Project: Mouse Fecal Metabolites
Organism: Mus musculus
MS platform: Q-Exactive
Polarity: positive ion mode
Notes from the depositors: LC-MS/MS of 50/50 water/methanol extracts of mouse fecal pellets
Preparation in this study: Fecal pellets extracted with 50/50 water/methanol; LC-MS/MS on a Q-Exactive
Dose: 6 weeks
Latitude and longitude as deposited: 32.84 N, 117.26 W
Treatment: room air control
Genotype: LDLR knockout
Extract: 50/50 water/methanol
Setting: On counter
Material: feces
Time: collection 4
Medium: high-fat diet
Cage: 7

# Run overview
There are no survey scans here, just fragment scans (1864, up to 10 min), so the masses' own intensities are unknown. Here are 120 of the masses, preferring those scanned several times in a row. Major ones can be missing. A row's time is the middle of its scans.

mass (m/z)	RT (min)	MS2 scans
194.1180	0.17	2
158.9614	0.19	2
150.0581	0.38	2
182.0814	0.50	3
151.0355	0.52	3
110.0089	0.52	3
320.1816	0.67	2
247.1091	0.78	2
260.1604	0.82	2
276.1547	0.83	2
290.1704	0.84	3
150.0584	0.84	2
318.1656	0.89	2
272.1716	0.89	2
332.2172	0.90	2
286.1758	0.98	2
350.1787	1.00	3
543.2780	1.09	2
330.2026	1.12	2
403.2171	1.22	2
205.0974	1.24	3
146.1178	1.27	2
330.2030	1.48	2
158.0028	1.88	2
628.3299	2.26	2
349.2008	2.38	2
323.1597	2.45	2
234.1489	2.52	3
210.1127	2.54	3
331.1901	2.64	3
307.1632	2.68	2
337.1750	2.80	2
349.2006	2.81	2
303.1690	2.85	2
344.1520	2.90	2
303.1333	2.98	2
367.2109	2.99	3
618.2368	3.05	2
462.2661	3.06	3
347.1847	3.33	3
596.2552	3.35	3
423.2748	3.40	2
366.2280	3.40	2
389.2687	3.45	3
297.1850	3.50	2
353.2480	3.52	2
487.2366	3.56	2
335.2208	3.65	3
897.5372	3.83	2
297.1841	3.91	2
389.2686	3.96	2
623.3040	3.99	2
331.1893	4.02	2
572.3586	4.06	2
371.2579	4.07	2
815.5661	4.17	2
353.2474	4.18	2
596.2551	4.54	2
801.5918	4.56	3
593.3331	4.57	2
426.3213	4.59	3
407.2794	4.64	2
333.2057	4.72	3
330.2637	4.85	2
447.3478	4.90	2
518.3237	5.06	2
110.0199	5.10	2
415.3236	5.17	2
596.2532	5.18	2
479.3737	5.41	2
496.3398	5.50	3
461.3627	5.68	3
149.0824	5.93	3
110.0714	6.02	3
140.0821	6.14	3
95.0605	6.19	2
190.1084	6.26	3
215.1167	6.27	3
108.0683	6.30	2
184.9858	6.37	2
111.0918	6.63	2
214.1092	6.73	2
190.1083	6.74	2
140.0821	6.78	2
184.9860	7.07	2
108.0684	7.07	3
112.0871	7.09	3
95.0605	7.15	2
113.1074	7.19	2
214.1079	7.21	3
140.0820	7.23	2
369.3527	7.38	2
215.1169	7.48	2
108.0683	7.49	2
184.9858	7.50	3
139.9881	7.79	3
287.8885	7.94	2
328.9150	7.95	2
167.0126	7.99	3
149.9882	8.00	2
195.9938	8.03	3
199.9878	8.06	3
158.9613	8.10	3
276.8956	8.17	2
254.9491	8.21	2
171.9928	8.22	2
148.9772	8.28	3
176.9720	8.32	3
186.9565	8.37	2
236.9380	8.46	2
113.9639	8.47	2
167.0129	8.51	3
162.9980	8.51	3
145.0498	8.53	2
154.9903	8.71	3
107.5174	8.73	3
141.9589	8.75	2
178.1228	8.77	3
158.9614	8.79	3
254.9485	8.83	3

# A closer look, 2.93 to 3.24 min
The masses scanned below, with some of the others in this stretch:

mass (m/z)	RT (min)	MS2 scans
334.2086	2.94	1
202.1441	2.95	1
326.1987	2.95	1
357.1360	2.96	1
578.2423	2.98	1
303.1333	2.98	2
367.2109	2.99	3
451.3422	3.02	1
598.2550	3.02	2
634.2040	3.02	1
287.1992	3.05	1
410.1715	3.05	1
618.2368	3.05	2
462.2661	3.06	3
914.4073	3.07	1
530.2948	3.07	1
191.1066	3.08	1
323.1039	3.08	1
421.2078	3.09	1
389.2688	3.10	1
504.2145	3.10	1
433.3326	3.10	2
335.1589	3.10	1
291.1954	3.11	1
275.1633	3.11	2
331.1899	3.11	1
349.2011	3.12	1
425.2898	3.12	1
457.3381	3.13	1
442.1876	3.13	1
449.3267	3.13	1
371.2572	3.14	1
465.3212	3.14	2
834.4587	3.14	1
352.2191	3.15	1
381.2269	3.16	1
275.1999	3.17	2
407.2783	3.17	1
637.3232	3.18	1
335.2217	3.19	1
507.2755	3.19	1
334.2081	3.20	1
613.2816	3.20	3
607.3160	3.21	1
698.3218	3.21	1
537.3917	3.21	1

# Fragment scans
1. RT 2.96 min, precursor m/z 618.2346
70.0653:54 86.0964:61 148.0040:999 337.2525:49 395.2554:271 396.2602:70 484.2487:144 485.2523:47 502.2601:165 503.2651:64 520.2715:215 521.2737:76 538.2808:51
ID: Tentatively 3-Sulfocholyltaurine, CC(CCC(=O)NCCS(=O)(=O)O)C1CCC2C3C(O)CC4CC(OS(=O)(=O)O)CCC4(C)C3CC(O)C12C or a related isomer (C26H45NO10S2, [M+Na]+). Estimated probability 0.52. Class: Steroids and steroid derivatives.
Structure candidates for C26H45NO10S2 [M+Na]+, most likely first:
3-Sulfocholyltaurine, CC(CCC(=O)NCCS(=O)(=O)O)C1CCC2C3C(O)CC4CC(OS(=O)(=O)O)CCC4(C)C3CC(O)C12C, p=14%
CC(CCC(=O)NCCS(=O)(=O)O)C1CCC2C3C(OS(=O)(=O)O)CC4CC(O)CCC4(C)C3CC(O)C12C, p=9%
CC(CCC(=O)NCCS(=O)(=O)O)C1CCC2C3C(OS(=O)(=O)O)C(O)C4CC(O)CCC4(C)C3CCC12C, p=7%
other, p=70%
Peak assignments:
538.2808: C26H45NNaO7S+ loss of SO3
520.2715: C26H43NNaO6S+ loss of H2O4S
148.0040: C2H7NNaO3S+
86.0964: C5H12N+
70.0653: C4H8N+

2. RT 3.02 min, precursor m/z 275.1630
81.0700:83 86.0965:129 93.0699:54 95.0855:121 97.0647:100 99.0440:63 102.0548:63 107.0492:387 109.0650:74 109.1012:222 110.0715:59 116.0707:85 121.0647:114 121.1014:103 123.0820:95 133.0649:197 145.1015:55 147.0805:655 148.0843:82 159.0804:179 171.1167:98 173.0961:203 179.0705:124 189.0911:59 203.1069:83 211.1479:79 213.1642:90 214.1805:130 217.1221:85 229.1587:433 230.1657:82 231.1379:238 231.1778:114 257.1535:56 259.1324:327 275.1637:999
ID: Precursor loses CH2O2 to 229.1587, CH2O2 + H2O to 211.1479. Low-mass fragments fit 171.1167 C13H15+, 145.1015 C11H13+, 121.1014 C9H13+, 109.1012 C8H13+, 109.0650 C7H9O+, 95.0855 C7H11+, 93.0699 C7H9+, 86.0965 C5H12N+, 81.0700 C6H9+. Formula: undetermined. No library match.

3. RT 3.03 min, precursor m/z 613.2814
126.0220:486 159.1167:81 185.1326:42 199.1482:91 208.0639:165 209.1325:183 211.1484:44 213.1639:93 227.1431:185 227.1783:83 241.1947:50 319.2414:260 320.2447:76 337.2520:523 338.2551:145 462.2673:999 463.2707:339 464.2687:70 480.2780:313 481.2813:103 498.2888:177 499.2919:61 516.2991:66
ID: Tentatively 3-Sulfocholyltaurine, CC(CCC(=O)NCCS(=O)(=O)O)C1CCC2C3C(O)CC4CC(OS(=O)(=O)O)CCC4(C)C3CC(O)C12C or a related isomer (C26H45NO10S2, [M+NH4]+). Estimated probability 0.52.
Structure candidates for C26H45NO10S2 [M+NH4]+, most likely first:
3-Sulfocholyltaurine, CC(CCC(=O)NCCS(=O)(=O)O)C1CCC2C3C(O)CC4CC(OS(=O)(=O)O)CCC4(C)C3CC(O)C12C, p=28%
CC(CCC(=O)NCCS(=O)(=O)O)C1CCC2C3C(OS(=O)(=O)O)CC4CC(O)CCC4(C)C3CC(O)C12C, p=14%
CC(CCC(=O)NCCS(=O)(=O)O)C1CCC2C3C(O)CC4CC(O)CCC4(C)C3CC(OS(=O)(=O)O)C12C (in silico), p=3%
other, p=55%
Peak assignments:
516.2991: C26H46NO7S+ loss of H3NO3S
480.2780: C22H42NO10+
464.2687: C22H42NO7S+
241.1947: C18H25+
227.1783: C17H23+
227.1431: C16H19O+
213.1639: C16H21+
211.1484: C16H19+
208.0639: C7H14NO4S+
199.1482: C15H19+
185.1326: C14H17+
159.1167: C12H15+
126.0220: C2H8NO3S+

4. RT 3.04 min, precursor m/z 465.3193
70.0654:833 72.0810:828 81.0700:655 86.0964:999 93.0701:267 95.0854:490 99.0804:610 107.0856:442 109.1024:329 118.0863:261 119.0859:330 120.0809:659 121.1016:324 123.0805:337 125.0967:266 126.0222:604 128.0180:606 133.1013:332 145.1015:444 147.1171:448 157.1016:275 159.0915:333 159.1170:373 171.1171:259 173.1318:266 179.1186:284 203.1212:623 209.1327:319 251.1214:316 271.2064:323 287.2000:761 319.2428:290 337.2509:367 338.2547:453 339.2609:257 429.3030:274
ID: Low-mass fragments fit 173.1318 C13H17+, 171.1171 C13H15+, 159.1170 C12H15+, 159.0915 C10H11N2+, 157.1016 C12H13+, 147.1171 C11H15+, 145.1015 C11H13+, 133.1013 C10H13+, 125.0967 C8H13O+, 121.1016 C9H13+, 120.0809 C8H10N+, 119.0859 C9H11+, 118.0863 C5H12NO2+, 107.0856 C8H11+, 95.0854 C7H11+, 93.0701 C7H9+, 86.0964 C5H12N+, 81.0700 C6H9+, 72.0810 C4H10N+, 70.0654 C4H8N+. Formula: undetermined. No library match.

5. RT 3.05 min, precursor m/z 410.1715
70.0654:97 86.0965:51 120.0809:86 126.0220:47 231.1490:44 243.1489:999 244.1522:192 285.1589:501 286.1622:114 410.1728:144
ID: Best ion formula, uncertain: C19H28N3O5S+. Estimated probability 0.58.
Peak assignments:
410.1728: C19H28N3O5S+ (precursor)
285.1589: C17H21N2O2+
243.1489: C15H19N2O+
231.1490: C14H19N2O+
126.0220: C2H8NO3S+
120.0809: C8H10N+
86.0965: C5H12N+
70.0654: C4H8N+

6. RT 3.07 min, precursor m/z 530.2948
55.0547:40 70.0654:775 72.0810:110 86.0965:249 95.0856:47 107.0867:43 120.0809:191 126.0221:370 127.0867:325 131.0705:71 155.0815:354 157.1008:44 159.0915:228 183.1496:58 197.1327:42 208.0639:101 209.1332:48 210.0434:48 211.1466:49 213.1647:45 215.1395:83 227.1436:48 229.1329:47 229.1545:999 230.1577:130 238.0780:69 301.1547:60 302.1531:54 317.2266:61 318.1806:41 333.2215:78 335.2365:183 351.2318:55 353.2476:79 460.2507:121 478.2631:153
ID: Low-mass fragments fit 159.0915 C10H11N2+, 131.0705 C6H11O3+, 127.0867 C6H11N2O+, 120.0809 C8H10N+, 86.0965 C5H12N+, 72.0810 C4H10N+, 70.0654 C4H8N+. Formula: undetermined. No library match.

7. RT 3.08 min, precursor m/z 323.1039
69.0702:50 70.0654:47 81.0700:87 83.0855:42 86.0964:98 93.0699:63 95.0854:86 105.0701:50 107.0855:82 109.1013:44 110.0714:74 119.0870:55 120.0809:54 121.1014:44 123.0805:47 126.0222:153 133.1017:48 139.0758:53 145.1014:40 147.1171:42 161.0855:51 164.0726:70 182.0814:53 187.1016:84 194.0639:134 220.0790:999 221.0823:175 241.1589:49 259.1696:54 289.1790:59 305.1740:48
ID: Best ion formula, uncertain: C18H15N2O4+. This spectrum alone may not be enough to confirm it. Much of the strong signal is not assigned to this ion.

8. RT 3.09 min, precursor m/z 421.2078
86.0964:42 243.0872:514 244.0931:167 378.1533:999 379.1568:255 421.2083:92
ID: Formula candidates: C20H29N4O6+, score 0.12. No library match.

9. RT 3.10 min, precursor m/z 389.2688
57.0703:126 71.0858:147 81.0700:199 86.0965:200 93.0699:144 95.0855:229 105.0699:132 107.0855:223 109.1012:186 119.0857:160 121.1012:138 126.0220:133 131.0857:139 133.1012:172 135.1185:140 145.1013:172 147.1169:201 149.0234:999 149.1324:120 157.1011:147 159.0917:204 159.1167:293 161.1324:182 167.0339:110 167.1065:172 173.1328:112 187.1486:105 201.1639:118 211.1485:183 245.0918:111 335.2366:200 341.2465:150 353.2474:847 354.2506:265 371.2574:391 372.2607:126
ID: Precursor loses H2O to 371.2574, 2 H2O to 353.2474, 3 H2O to 335.2366. Low-mass fragments fit 173.1328 C13H17+, 161.1324 C12H17+, 159.1167 C12H15+, 159.0917 C10H11N2+, 157.1011 C12H13+, 149.1324 C11H17+, 147.1169 C11H15+, 145.1013 C11H13+, 133.1012 C10H13+, 131.0857 C10H11+, 121.1012 C9H13+, 119.0857 C9H11+, 109.1012 C8H13+, 107.0855 C8H11+, 105.0699 C8H9+, 95.0855 C7H11+, 93.0699 C7H9+, 86.0965 C5H12N+, 81.0700 C6H9+, 71.0858 C5H11+, 57.0703 C4H9+. Formula: undetermined. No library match.

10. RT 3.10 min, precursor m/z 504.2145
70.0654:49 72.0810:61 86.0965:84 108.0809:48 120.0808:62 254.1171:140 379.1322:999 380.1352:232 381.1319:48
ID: Low-mass fragments fit 120.0808 C8H10N+, 86.0965 C5H12N+, 72.0810 C4H10N+. Formula: undetermined. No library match.

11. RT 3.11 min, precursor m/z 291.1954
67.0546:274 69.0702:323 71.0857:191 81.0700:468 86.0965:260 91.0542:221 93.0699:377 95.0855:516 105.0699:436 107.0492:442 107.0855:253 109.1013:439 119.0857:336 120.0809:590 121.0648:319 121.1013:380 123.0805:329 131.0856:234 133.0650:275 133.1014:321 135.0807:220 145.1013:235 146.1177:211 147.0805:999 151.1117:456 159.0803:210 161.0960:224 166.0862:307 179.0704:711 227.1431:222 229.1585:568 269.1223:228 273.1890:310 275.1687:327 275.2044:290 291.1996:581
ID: Low-mass fragments fit 145.1013 C11H13+, 135.0807 C9H11O+, 133.1014 C10H13+, 131.0856 C10H11+, 123.0805 C8H11O+, 121.1013 C9H13+, 119.0857 C9H11+, 109.1013 C8H13+, 107.0855 C8H11+, 105.0699 C8H9+, 95.0855 C7H11+, 93.0699 C7H9+, 91.0542 C7H7+, 86.0965 C5H12N+, 81.0700 C6H9+, 71.0857 C5H11+, 69.0702 C5H9+, 67.0546 C5H7+. Formula: undetermined. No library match.

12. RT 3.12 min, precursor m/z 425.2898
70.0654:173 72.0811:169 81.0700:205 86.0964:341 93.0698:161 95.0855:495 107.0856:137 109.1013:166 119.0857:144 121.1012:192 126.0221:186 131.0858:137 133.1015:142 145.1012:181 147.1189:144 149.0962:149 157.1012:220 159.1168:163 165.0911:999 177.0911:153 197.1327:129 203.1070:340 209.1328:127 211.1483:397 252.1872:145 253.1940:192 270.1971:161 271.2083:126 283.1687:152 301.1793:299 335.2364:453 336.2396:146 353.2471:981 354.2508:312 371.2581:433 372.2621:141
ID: Precursor loses 3 H2O to 371.2581. Low-mass fragments fit 159.1168 C12H15+, 157.1012 C12H13+, 149.0962 C10H13O+, 145.1012 C11H13+, 133.1015 C10H13+, 131.0858 C10H11+, 121.1012 C9H13+, 119.0857 C9H11+, 109.1013 C8H13+, 107.0856 C8H11+, 95.0855 C7H11+, 93.0698 C7H9+, 86.0964 C5H12N+, 81.0700 C6H9+, 72.0811 C4H10N+, 70.0654 C4H8N+. Formula: undetermined. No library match.

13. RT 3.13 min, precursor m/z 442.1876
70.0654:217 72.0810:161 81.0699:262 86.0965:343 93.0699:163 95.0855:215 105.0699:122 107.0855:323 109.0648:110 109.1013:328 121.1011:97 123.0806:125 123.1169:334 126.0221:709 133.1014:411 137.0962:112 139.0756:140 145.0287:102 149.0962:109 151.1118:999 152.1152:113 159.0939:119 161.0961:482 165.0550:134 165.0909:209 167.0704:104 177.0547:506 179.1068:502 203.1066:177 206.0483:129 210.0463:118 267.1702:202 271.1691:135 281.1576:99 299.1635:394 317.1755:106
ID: Low-mass fragments fit 149.0962 C10H13O+, 137.0962 C9H13O+, 133.1014 C10H13+, 123.1169 C9H15+, 123.0806 C8H11O+, 121.1011 C9H13+, 109.1013 C8H13+, 107.0855 C8H11+, 105.0699 C8H9+, 95.0855 C7H11+, 93.0699 C7H9+, 86.0965 C5H12N+, 81.0699 C6H9+, 72.0810 C4H10N+, 70.0654 C4H8N+. Formula: undetermined. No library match.

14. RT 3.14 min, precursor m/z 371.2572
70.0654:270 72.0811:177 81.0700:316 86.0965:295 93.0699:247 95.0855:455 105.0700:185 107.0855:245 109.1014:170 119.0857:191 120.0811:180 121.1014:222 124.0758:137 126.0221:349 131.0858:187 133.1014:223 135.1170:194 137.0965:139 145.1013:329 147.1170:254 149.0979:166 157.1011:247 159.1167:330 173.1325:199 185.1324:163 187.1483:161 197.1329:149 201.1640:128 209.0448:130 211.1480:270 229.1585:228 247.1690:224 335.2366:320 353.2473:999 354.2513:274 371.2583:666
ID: Precursor loses H2O to 353.2473, 2 H2O to 335.2366. Low-mass fragments fit 173.1325 C13H17+, 159.1167 C12H15+, 157.1011 C12H13+, 147.1170 C11H15+, 145.1013 C11H13+, 137.0965 C9H13O+, 135.1170 C10H15+, 133.1014 C10H13+, 131.0858 C10H11+, 124.0758 C7H10NO+, 121.1014 C9H13+, 120.0811 C8H10N+, 119.0857 C9H11+, 109.1014 C8H13+, 107.0855 C8H11+, 105.0700 C8H9+, 95.0855 C7H11+, 93.0699 C7H9+, 86.0965 C5H12N+, 81.0700 C6H9+, 72.0811 C4H10N+, 70.0654 C4H8N+. Formula: undetermined. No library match.

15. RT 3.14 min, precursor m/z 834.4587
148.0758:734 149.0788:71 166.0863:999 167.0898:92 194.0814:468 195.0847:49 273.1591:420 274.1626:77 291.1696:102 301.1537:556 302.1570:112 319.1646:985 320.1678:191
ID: Best ion formula, uncertain: C40H64N7O12+. This ion alone may not settle the call. Estimated probability 0.64.
Peak assignments:
319.1646: C17H23N2O4+
291.1696: C16H23N2O3+
273.1591: C16H21N2O2+
194.0814: C10H12NO3+
166.0863: C9H12NO2+
148.0758: C9H10NO+

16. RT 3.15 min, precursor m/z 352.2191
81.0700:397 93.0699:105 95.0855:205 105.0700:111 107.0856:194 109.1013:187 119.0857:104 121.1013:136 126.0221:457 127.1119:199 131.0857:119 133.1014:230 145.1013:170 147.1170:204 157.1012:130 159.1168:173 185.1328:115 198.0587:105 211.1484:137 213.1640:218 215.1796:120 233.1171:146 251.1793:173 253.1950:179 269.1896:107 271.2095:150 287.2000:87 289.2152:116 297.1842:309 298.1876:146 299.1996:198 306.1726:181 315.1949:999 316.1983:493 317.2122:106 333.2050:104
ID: Likely calcium adduct ion: CaC15H38NO3S+. Estimated probability 0.51.

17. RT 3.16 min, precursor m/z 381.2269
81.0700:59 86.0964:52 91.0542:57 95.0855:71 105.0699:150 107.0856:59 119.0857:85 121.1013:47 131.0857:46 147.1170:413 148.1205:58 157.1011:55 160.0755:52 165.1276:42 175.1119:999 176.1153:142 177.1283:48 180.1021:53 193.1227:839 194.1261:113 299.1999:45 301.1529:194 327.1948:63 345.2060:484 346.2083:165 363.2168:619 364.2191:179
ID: Ion C21H33O6+, likely [M+H]+ of C21H32O6; structure open. Estimated probability 0.74.
Peak assignments:
363.2168: C21H31O5+ loss of H2O
345.2060: C21H29O4+ loss of 2 H2O
327.1948: C21H27O3+ loss of 3 H2O
299.1999: C20H27O2+
193.1227: C12H17O2+
177.1283: C12H17O+
175.1119: C12H15O+
165.1276: C11H17O+
157.1011: C12H13+
147.1170: C11H15+
131.0857: C10H11+
121.1013: C9H13+
119.0857: C9H11+
107.0856: C8H11+
105.0699: C8H9+
95.0855: C7H11+
91.0542: C7H7+
81.0700: C6H9+

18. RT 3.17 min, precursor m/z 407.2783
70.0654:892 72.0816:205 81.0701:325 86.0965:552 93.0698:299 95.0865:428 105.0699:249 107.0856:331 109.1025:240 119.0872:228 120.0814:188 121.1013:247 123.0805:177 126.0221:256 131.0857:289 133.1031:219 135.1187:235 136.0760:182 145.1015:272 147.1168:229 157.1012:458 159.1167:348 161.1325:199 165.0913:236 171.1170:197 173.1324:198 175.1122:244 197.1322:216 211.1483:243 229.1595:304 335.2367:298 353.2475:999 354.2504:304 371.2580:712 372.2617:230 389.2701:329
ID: Precursor loses 2 H2O to 371.2580, 3 H2O to 353.2475. Low-mass fragments fit 173.1324 C13H17+, 171.1170 C13H15+, 161.1325 C12H17+, 159.1167 C12H15+, 157.1012 C12H13+, 147.1168 C11H15+, 145.1015 C11H13+, 136.0760 C8H10NO+, 131.0857 C10H11+, 123.0805 C8H11O+, 121.1013 C9H13+, 120.0814 C8H10N+, 107.0856 C8H11+, 105.0699 C8H9+, 93.0698 C7H9+, 86.0965 C5H12N+, 81.0701 C6H9+, 72.0816 C4H10N+, 70.0654 C4H8N+. Formula: undetermined. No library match.

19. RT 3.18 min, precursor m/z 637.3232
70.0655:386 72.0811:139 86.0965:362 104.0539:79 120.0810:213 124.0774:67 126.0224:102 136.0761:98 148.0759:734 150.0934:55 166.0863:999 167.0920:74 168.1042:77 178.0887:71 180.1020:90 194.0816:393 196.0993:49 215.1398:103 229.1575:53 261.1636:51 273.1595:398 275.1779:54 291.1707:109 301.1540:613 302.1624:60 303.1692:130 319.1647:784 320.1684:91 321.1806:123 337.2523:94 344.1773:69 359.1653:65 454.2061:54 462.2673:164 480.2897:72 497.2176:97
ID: Best ion formula, uncertain: C34H45N4O8+. Estimated probability 0.51.
Peak assignments:
497.2176: C28H33O8+
480.2897: C33H38NO2+
359.1653: C24H23O3+
337.2523: C24H33O+
321.1806: C17H25N2O4+
319.1647: C17H23N2O4+
303.1692: C17H23N2O3+
301.1540: C17H21N2O3+
291.1707: C16H23N2O3+
273.1595: C16H21N2O2+
261.1636: C20H21+
215.1398: C10H19N2O3+
194.0816: C10H12NO3+
180.1020: C10H14NO2+
166.0863: C9H12NO2+
148.0759: C9H10NO+
136.0761: C8H10NO+
120.0810: C8H10N+
86.0965: C5H12N+
72.0811: C4H10N+
70.0655: C4H8N+

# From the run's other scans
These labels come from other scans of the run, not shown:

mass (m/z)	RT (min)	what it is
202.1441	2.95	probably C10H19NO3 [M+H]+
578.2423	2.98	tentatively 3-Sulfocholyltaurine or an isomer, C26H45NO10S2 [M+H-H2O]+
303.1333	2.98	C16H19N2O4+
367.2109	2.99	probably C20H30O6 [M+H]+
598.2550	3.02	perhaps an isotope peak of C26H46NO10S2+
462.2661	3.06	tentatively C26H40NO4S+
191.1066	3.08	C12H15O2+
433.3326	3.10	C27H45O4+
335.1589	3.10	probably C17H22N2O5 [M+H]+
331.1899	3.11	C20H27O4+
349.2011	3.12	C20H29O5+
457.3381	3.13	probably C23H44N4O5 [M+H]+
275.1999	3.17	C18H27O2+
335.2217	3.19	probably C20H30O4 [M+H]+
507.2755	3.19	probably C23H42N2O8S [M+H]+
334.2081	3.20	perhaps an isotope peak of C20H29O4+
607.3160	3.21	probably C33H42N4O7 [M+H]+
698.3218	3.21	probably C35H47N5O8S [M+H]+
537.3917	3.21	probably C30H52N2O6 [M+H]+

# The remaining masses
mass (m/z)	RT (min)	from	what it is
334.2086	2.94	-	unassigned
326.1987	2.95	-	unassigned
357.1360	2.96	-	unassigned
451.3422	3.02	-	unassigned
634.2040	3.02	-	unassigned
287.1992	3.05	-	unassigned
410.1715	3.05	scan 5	tentatively C19H28N3O5S+
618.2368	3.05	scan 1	tentatively 3-Sulfocholyltaurine or an isomer, C26H45NO10S2 [M+Na]+
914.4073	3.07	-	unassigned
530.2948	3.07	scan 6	unassigned
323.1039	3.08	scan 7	tentatively C18H15N2O4+ (the spectrum may be mixed)
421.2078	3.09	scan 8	unassigned
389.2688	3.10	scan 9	unassigned
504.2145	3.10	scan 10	unassigned
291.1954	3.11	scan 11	unassigned
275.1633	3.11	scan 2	unassigned
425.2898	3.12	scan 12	unassigned
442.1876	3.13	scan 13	unassigned
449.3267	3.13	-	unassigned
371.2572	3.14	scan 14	unassigned
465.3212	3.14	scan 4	unassigned
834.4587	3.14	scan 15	tentatively C40H64N7O12+
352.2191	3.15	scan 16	probably a calcium adduct ion
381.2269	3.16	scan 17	probably C21H32O6 [M+H]+
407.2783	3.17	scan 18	unassigned
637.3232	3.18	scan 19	tentatively C34H45N4O8+
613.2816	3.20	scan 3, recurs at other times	tentatively 3-Sulfocholyltaurine or an isomer, C26H45NO10S2 [M+NH4]+ (perhaps background, or a peak's tail)